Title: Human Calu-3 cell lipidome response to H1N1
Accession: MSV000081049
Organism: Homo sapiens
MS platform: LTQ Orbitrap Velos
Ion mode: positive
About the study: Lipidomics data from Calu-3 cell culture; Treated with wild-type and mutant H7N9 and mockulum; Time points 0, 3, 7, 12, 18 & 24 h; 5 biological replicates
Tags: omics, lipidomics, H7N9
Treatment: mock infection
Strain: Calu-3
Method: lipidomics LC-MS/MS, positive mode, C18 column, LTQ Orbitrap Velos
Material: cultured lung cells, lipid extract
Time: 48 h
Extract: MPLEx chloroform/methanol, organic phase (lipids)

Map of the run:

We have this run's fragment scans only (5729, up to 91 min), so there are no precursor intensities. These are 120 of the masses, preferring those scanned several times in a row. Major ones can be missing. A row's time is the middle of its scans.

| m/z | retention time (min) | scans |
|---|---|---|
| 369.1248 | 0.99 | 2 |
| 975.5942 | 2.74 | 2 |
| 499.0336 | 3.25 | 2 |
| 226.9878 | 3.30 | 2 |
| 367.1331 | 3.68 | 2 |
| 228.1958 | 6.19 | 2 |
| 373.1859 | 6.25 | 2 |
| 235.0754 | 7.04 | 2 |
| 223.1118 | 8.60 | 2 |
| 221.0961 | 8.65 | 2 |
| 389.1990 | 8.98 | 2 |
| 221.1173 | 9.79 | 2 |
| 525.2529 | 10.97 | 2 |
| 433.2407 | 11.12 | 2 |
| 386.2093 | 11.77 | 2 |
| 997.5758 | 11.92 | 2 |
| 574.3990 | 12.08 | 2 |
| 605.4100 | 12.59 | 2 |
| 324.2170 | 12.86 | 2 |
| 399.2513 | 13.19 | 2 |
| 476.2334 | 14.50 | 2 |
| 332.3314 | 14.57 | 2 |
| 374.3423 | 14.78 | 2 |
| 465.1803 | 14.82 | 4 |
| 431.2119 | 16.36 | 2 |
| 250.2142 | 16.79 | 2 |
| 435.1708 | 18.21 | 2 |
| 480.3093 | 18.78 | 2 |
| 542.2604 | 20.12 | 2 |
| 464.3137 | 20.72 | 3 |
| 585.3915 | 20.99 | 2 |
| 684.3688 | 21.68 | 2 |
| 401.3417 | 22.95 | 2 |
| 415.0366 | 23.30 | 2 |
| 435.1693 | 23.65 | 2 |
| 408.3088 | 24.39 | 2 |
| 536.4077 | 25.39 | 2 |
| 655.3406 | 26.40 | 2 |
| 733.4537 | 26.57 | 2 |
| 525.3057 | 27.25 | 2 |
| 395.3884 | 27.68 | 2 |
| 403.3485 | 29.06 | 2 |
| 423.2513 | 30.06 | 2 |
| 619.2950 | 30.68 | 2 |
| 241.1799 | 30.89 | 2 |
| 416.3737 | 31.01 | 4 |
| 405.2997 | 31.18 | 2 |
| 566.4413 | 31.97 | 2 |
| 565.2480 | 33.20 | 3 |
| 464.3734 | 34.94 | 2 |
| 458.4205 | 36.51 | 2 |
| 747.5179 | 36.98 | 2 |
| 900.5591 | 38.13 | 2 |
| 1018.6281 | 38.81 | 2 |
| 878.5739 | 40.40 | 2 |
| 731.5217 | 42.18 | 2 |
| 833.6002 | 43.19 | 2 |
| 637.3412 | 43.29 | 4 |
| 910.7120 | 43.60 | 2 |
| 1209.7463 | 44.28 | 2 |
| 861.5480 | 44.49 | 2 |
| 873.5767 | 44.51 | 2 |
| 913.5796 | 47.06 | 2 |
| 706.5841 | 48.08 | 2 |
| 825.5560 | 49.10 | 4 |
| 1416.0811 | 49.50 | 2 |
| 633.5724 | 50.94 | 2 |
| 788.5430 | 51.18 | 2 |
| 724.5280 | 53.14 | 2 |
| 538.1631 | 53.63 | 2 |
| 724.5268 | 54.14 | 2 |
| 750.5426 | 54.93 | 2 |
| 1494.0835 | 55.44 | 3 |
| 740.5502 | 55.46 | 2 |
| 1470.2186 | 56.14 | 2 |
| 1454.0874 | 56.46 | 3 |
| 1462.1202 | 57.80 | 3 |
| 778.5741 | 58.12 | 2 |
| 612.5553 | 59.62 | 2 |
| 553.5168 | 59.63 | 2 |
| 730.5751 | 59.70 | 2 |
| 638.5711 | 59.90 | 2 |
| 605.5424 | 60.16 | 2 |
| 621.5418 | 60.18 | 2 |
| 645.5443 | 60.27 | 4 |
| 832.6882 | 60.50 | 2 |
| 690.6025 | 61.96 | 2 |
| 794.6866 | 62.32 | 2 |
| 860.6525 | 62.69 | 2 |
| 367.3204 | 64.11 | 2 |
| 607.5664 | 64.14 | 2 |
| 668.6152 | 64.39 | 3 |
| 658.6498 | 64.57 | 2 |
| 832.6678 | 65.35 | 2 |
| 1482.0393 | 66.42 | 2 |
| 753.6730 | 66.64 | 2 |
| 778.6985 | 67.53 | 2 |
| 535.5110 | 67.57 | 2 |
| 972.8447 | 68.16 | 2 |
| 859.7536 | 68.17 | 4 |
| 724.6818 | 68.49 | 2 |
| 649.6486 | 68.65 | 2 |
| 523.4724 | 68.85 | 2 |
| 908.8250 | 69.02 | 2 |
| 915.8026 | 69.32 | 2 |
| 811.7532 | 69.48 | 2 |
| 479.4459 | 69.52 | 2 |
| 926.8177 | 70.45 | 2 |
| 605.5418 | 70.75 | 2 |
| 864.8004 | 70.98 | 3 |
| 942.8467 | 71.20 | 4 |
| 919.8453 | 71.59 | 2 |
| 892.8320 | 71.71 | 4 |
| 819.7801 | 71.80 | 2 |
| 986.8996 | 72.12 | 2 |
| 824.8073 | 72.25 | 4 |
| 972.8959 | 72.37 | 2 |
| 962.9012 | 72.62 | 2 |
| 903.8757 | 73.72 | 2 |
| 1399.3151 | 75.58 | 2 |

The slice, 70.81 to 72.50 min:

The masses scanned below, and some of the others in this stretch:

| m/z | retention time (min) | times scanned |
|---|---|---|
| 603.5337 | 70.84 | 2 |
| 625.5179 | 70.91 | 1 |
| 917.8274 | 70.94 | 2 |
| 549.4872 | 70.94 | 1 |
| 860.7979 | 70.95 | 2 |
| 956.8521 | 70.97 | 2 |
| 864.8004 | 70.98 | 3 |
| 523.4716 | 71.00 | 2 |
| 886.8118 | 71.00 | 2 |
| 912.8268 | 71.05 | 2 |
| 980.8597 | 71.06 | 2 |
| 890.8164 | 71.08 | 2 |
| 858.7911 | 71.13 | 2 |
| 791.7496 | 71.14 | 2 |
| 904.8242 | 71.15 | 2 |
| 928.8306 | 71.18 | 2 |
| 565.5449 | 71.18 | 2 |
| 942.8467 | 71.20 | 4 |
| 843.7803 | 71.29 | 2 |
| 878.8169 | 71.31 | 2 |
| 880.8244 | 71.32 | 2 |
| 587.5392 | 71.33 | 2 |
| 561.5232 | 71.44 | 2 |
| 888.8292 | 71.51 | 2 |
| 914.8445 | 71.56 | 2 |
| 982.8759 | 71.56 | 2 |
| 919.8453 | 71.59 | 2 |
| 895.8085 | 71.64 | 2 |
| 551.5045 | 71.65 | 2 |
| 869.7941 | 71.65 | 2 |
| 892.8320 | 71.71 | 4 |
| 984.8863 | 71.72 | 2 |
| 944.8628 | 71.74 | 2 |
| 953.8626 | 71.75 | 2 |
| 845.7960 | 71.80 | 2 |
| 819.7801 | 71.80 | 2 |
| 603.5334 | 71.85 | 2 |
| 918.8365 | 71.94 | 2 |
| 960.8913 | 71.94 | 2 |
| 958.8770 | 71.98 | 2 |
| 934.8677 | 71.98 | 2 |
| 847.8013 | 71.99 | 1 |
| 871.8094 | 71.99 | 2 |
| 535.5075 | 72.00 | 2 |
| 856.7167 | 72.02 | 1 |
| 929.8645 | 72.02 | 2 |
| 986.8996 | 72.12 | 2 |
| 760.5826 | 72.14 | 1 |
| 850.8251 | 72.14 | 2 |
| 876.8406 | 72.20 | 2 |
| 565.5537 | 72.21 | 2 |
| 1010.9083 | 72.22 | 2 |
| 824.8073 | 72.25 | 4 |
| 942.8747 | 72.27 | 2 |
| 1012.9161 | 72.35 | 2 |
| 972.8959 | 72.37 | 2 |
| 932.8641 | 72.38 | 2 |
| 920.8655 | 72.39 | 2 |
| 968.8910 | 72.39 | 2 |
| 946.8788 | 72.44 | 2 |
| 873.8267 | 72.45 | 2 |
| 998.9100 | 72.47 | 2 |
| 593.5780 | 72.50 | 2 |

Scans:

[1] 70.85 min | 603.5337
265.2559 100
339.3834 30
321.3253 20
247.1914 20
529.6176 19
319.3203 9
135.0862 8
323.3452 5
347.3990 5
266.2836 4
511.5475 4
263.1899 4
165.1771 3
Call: Ion formula C39H71O4+; adduct and structure open. A better scan would help confirm this.

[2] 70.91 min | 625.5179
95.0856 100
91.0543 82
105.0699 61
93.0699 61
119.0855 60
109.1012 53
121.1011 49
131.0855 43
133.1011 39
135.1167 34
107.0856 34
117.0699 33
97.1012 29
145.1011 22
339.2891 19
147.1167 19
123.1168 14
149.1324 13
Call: C41H69O4+; most likely C41H70O5 as [M+H-H2O]+. No structure assigned. Class: Glycerolipids.
Assigned peaks: m/z 91.0543 C7H7+; m/z 93.0699 C7H9+; m/z 95.0856 C7H11+; m/z 97.1012 C7H13+; m/z 105.0699 C8H9+; m/z 107.0856 C8H11+; m/z 109.1012 C8H13+; m/z 117.0699 C9H9+; m/z 119.0855 C9H11+; m/z 121.1011 C9H13+; m/z 123.1168 C9H15+; m/z 131.0855 C10H11+; m/z 133.1011 C10H13+; m/z 135.1167 C10H15+; m/z 145.1011 C11H13+; m/z 147.1167 C11H15+; m/z 149.1324 C11H17+; m/z 339.2891 C21H39O3+

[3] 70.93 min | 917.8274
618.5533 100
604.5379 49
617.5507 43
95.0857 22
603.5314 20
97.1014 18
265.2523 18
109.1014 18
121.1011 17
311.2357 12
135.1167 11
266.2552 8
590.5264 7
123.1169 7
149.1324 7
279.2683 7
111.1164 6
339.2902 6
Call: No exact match. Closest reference: TG 53:3 ([M+NH4]+ 888.8015), shifted by +29.0265 (+CH3N). So [M+NH4]+ of C57H105NO6. The formula is firmer than the structure.
Assigned peaks: m/z 95.0857 C7H11+; m/z 97.1014 C7H13+; m/z 109.1014 C8H13+; m/z 111.1164 C8H15+; m/z 121.1011 C9H13+; m/z 123.1169 C9H15+; m/z 135.1167 C10H15+; m/z 149.1324 C11H17+; m/z 265.2523 C18H33O+; m/z 279.2683 C19H35O+; m/z 339.2902 C21H39O3+; m/z 603.5314 C34H71N2O6+; m/z 617.5507 C40H73O4+

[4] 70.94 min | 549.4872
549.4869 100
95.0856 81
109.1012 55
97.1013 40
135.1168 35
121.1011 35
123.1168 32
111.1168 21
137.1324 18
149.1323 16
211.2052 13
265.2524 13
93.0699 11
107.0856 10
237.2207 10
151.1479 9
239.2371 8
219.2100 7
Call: Ion formula C35H65O4+; adduct and structure open.
Assigned peaks: m/z 93.0699 C7H9+; m/z 95.0856 C7H11+; m/z 97.1013 C7H13+; m/z 107.0856 C8H11+; m/z 109.1012 C8H13+; m/z 111.1168 C8H15+; m/z 121.1011 C9H13+; m/z 123.1168 C9H15+; m/z 135.1168 C10H15+; m/z 137.1324 C10H17+; m/z 149.1323 C11H17+; m/z 151.1479 C11H19+; m/z 211.2052 C14H27O+; m/z 219.2100 C16H27+; m/z 237.2207 C16H29O+; m/z 239.2371 C16H31O+; m/z 265.2524 C18H33O+; m/z 549.4869 C35H65O4+ (precursor)

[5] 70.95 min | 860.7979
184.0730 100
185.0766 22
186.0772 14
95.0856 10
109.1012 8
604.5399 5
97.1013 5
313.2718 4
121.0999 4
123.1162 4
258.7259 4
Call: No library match. No formula scored well. Small ions: 109.1012 C8H13+, 97.1013 C7H13+, 95.0856 C7H11+.

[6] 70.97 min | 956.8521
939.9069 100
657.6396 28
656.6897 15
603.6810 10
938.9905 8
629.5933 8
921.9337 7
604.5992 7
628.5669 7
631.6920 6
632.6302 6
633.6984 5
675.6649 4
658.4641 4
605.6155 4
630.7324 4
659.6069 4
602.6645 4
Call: Tentative composition C61H112NO6+. What was isolated is the M+2 isotope of that ion.

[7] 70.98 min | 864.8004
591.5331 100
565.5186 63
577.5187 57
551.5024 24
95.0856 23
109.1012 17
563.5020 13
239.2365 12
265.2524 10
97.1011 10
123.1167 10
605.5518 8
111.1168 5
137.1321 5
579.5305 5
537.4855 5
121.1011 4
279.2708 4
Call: triacylglycerol; TG 51:1; C54H102O6; [M+NH4]+.
Assigned peaks: m/z 95.0856 C7H11+; m/z 97.1011 C7H13+; m/z 109.1012 C8H13+; m/z 111.1168 C8H15+; m/z 121.1011 C9H13+; m/z 123.1167 C9H15+; m/z 137.1321 C10H17+; m/z 239.2365 C16H31O+; m/z 265.2524 C18H33O+; m/z 537.4855 C34H65O4+; m/z 551.5024 C35H67O4+; m/z 563.5020 C36H67O4+; m/z 565.5186 C36H69O4+; m/z 577.5187 C37H69O4+; m/z 591.5331 C38H71O4+; m/z 605.5518 C39H73O4+

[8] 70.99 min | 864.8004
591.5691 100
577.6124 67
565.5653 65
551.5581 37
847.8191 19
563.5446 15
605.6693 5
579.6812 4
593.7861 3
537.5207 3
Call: Tentative composition C54H106NO6+.

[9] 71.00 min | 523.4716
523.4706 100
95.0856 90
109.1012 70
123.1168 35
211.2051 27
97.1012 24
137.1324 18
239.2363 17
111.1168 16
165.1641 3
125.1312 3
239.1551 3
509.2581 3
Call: Ion formula C33H63O4+; adduct and structure open. Class: Glycerolipids.
Assigned peaks: m/z 95.0856 C7H11+; m/z 97.1012 C7H13+; m/z 109.1012 C8H13+; m/z 111.1168 C8H15+; m/z 123.1168 C9H15+; m/z 137.1324 C10H17+; m/z 211.2051 C14H27O+; m/z 239.2363 C16H31O+; m/z 523.4706 C33H63O4+ (precursor)

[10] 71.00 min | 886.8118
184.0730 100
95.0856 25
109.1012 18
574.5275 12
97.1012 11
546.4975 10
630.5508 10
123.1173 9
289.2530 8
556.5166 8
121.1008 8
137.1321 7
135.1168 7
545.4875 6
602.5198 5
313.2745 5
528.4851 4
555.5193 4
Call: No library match. No formula scored well. Small ions: 137.1321 C10H17+, 135.1168 C10H15+, 123.1173 C9H15+, 121.1008 C9H13+, 109.1012 C8H13+, 97.1012 C7H13+, 95.0856 C7H11+.

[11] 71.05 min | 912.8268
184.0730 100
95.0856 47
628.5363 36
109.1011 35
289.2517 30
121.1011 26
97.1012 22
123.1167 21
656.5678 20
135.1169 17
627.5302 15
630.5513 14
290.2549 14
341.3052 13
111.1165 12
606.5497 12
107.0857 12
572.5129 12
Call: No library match. No formula scored well. Small ions: 135.1169 C10H15+, 123.1167 C9H15+, 121.1011 C9H13+, 111.1165 C8H15+, 109.1011 C8H13+, 107.0857 C8H11+, 97.1012 C7H13+, 95.0856 C7H11+.

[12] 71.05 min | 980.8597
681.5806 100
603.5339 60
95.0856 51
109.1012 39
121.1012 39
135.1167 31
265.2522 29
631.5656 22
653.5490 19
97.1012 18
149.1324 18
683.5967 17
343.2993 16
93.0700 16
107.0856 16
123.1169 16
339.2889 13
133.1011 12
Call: Lipid: TG 60:6 (C63H110O6, [M+NH4]+).
Assigned peaks: m/z 93.0700 C7H9+; m/z 95.0856 C7H11+; m/z 97.1012 C7H13+; m/z 107.0856 C8H11+; m/z 109.1012 C8H13+; m/z 121.1012 C9H13+; m/z 123.1169 C9H15+; m/z 133.1011 C10H13+; m/z 135.1167 C10H15+; m/z 149.1324 C11H17+; m/z 265.2522 C18H33O+; m/z 339.2889 C21H39O3+; m/z 343.2993 C24H39O+; m/z 603.5339 C39H71O4+; m/z 631.5656 C41H75O4+; m/z 653.5490 C43H73O4+; m/z 681.5806 C45H77O4+; m/z 683.5967 C45H79O4+

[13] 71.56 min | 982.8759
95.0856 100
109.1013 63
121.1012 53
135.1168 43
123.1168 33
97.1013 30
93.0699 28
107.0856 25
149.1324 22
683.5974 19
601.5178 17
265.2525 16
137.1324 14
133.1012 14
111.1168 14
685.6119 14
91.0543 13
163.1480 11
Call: C63H116NO6+; most likely C63H112O6 as [M+NH4]+. No structure assigned. Class: Glycerolipids.
Assigned peaks: m/z 91.0543 C7H7+; m/z 93.0699 C7H9+; m/z 95.0856 C7H11+; m/z 97.1013 C7H13+; m/z 107.0856 C8H11+; m/z 109.1013 C8H13+; m/z 111.1168 C8H15+; m/z 121.1012 C9H13+; m/z 123.1168 C9H15+; m/z 133.1012 C10H13+; m/z 135.1168 C10H15+; m/z 137.1324 C10H17+; m/z 149.1324 C11H17+; m/z 163.1480 C12H19+; m/z 265.2525 C18H33O+; m/z 601.5178 C39H69O4+; m/z 683.5974 C45H79O4+; m/z 685.6119 C45H81O4+

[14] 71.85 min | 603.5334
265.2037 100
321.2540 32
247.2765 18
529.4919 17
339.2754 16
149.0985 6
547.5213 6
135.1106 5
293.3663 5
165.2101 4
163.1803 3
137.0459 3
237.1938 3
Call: Ion formula C39H71O4+; adduct and structure open. A better scan would help confirm this.

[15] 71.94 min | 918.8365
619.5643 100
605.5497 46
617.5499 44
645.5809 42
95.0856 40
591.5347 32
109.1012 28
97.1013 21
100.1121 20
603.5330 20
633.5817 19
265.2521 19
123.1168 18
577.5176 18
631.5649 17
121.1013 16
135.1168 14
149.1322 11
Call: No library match. No formula scored well. Small ions: 149.1322 C11H17+, 135.1168 C10H15+, 123.1168 C9H15+, 121.1013 C9H13+, 109.1012 C8H13+, 100.1121 C6H14N+, 97.1013 C7H13+, 95.0856 C7H11+.

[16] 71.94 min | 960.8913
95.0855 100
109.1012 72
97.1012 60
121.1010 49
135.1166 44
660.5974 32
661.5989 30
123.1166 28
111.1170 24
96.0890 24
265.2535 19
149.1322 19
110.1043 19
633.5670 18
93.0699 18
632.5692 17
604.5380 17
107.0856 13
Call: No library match. No formula scored well. Small ions: 149.1322 C11H17+, 135.1166 C10H15+, 123.1166 C9H15+, 121.1010 C9H13+, 111.1170 C8H15+, 109.1012 C8H13+, 107.0856 C8H11+, 97.1012 C7H13+, 95.0855 C7H11+, 93.0699 C7H9+.

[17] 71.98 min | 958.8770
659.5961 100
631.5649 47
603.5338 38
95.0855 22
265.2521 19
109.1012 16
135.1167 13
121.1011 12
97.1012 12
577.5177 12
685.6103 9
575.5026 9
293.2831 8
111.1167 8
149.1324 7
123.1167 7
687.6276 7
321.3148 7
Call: Lipid: TG 58:3 (C61H112O6, [M+NH4]+).
Assigned peaks: m/z 95.0855 C7H11+; m/z 97.1012 C7H13+; m/z 109.1012 C8H13+; m/z 111.1167 C8H15+; m/z 121.1011 C9H13+; m/z 123.1167 C9H15+; m/z 135.1167 C10H15+; m/z 149.1324 C11H17+; m/z 265.2521 C18H33O+; m/z 293.2831 C20H37O+; m/z 321.3148 C22H41O+; m/z 575.5026 C37H67O4+; m/z 577.5177 C37H69O4+; m/z 603.5338 C39H71O4+; m/z 631.5649 C41H75O4+; m/z 659.5961 C43H79O4+; m/z 685.6103 C45H81O4+; m/z 687.6276 C45H83O4+

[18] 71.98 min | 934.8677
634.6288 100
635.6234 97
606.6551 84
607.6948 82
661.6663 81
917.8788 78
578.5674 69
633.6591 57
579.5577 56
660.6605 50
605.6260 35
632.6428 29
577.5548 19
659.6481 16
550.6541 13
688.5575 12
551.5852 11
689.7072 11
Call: Tentative composition C59H114NO6+. What was isolated is the M+2 isotope of that ion.

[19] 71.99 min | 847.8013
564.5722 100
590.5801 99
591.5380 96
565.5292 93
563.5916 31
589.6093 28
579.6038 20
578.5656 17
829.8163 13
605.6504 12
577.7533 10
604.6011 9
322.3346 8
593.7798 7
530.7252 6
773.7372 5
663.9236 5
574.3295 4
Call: Tentative composition C55H105O5+. What was isolated is the M+2 isotope of that ion.

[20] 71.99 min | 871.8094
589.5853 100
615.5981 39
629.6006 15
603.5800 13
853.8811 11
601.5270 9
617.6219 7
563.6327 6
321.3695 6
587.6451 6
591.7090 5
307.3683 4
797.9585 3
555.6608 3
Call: Tentative composition C57H107O5+. A better scan would help confirm this. Some main peaks are unassigned, so the spectrum may be mixed.

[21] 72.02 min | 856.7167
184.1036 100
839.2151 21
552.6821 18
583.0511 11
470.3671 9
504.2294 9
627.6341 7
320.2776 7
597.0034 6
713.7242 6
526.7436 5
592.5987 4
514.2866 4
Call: Tentative composition C50H99NO7P+. A better scan would help confirm this. Some main peaks are unassigned, so the spectrum may be mixed.

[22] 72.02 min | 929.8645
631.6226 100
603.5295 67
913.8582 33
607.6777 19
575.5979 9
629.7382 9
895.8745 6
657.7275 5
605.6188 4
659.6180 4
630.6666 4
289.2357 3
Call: Tentative composition C59H113N2O5+. This ion alone may not settle the call.

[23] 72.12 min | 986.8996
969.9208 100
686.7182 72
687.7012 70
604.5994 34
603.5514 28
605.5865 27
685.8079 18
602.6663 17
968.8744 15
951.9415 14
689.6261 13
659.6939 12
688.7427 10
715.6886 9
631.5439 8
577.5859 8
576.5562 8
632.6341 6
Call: Tentative composition C63H118NO6+. What was isolated is the M+2 isotope of that ion.

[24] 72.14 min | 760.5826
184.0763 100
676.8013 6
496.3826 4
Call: C42H83NO8P+; most likely C42H82NO8P as [M+H]+. No structure assigned.
Assigned peaks: m/z 184.0763 C12H10NO+

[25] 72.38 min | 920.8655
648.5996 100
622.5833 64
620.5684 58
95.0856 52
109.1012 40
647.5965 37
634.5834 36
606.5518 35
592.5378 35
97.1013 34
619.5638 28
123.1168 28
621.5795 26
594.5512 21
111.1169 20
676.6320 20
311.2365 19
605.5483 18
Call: Level 3: TG 55:1 | C58H110O6 | [M+NH4]+.
Assigned peaks: m/z 95.0856 C7H11+; m/z 97.1013 C7H13+; m/z 109.1012 C8H13+; m/z 111.1169 C8H15+; m/z 123.1168 C9H15+; m/z 311.2365 C22H31O+; m/z 605.5483 C39H73O4+; m/z 619.5638 C40H75O4+; m/z 621.5795 C40H77O4+; m/z 647.5965 C42H79O4+

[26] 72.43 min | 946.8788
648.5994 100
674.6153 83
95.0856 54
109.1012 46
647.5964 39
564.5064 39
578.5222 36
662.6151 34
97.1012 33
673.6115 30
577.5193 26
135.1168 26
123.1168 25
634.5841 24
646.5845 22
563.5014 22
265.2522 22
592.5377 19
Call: Lipid: TG 57:2 (C60H112O6, [M+NH4]+).
Assigned peaks: m/z 95.0856 C7H11+; m/z 97.1012 C7H13+; m/z 109.1012 C8H13+; m/z 123.1168 C9H15+; m/z 135.1168 C10H15+; m/z 265.2522 C18H33O+; m/z 563.5014 C36H67O4+; m/z 577.5193 C37H69O4+; m/z 647.5964 C42H79O4+; m/z 673.6115 C44H81O4+

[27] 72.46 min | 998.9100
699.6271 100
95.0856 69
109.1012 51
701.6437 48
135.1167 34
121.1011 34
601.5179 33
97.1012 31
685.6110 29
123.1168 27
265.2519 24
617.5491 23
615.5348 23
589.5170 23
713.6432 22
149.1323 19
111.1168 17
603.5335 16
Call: Lipid: TG 61:4 (C64H116O6, [M+NH4]+).
Assigned peaks: m/z 95.0856 C7H11+; m/z 97.1012 C7H13+; m/z 109.1012 C8H13+; m/z 111.1168 C8H15+; m/z 121.1011 C9H13+; m/z 123.1168 C9H15+; m/z 135.1167 C10H15+; m/z 149.1323 C11H17+; m/z 265.2519 C18H33O+; m/z 589.5170 C38H69O4+; m/z 601.5179 C39H69O4+; m/z 603.5335 C39H71O4+; m/z 615.5348 C40H71O4+; m/z 617.5491 C40H73O4+; m/z 685.6110 C45H81O4+; m/z 699.6271 C46H83O4+; m/z 701.6437 C46H85O4+; m/z 713.6432 C47H85O4+

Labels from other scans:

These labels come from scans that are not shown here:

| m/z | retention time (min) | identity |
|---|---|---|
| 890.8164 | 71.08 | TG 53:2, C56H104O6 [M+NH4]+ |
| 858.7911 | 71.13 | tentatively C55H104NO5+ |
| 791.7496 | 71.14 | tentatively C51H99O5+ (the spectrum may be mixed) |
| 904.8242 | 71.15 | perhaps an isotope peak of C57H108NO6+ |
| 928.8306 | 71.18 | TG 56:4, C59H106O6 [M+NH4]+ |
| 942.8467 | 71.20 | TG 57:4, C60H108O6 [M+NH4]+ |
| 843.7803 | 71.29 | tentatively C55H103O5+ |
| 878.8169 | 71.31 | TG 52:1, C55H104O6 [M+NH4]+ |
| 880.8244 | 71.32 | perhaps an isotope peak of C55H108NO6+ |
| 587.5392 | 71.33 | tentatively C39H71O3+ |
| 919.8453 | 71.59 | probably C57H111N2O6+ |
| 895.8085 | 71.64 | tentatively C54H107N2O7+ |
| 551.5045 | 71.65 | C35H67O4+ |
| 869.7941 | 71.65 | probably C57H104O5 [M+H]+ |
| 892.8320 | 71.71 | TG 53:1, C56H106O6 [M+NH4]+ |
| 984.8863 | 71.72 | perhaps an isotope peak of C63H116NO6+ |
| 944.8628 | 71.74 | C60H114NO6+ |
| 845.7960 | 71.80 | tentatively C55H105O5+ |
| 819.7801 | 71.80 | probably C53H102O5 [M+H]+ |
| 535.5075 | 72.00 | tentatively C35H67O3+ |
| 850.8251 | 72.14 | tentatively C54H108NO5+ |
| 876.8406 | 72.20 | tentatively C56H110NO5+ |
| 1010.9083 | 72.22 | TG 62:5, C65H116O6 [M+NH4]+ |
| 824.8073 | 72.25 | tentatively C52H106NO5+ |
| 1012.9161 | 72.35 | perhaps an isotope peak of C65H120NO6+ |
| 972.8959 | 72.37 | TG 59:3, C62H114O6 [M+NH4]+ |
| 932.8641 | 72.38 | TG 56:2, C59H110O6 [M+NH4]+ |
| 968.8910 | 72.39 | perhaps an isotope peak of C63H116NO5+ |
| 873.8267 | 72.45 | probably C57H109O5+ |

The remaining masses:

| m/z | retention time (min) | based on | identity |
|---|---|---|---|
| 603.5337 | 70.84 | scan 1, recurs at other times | probably C39H71O4+ (perhaps background, or a peak's tail) |
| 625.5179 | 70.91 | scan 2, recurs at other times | probably C41H70O5 [M+H-H2O]+ (perhaps background, or a peak's tail) |
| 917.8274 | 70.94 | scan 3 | probably C57H105NO6 [M+NH4]+ |
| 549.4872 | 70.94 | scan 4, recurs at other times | C35H65O4+ (perhaps background, or a peak's tail) |
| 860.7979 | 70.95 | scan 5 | no label |
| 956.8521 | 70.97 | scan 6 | perhaps an isotope peak of C61H112NO6+ |
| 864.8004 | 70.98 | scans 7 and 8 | TG 51:1, C54H102O6 [M+NH4]+ |
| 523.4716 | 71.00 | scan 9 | C33H63O4+ |
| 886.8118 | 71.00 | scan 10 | no label |
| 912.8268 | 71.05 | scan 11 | no label |
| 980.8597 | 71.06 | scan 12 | TG 60:6, C63H110O6 [M+NH4]+ |
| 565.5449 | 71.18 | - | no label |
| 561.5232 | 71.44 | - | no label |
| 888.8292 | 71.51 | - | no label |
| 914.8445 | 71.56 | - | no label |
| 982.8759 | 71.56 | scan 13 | probably C63H112O6 [M+NH4]+ |
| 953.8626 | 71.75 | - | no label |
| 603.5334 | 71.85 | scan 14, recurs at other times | probably C39H71O4+ (perhaps background, or a peak's tail) |
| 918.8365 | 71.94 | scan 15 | no label |
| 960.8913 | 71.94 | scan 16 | no label |
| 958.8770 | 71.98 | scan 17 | TG 58:3, C61H112O6 [M+NH4]+ |
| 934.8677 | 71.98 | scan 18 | perhaps an isotope peak of C59H114NO6+ |
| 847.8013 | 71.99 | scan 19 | perhaps an isotope peak of C55H105O5+ |
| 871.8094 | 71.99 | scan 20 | tentatively C57H107O5+ (the spectrum may be mixed) |
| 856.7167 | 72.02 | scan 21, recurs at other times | tentatively C50H99NO7P+ (the spectrum may be mixed) (perhaps background, or a peak's tail) |
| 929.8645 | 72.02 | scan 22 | tentatively C59H113N2O5+ |
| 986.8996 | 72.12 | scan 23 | perhaps an isotope peak of C63H118NO6+ |
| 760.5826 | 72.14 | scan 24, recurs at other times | probably C42H82NO8P [M+H]+ (perhaps background, or a peak's tail) |
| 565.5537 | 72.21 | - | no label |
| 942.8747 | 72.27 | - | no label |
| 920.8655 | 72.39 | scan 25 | TG 55:1, C58H110O6 [M+NH4]+ |
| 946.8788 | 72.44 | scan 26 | TG 57:2, C60H112O6 [M+NH4]+ |
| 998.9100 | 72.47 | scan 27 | TG 61:4, C64H116O6 [M+NH4]+ |
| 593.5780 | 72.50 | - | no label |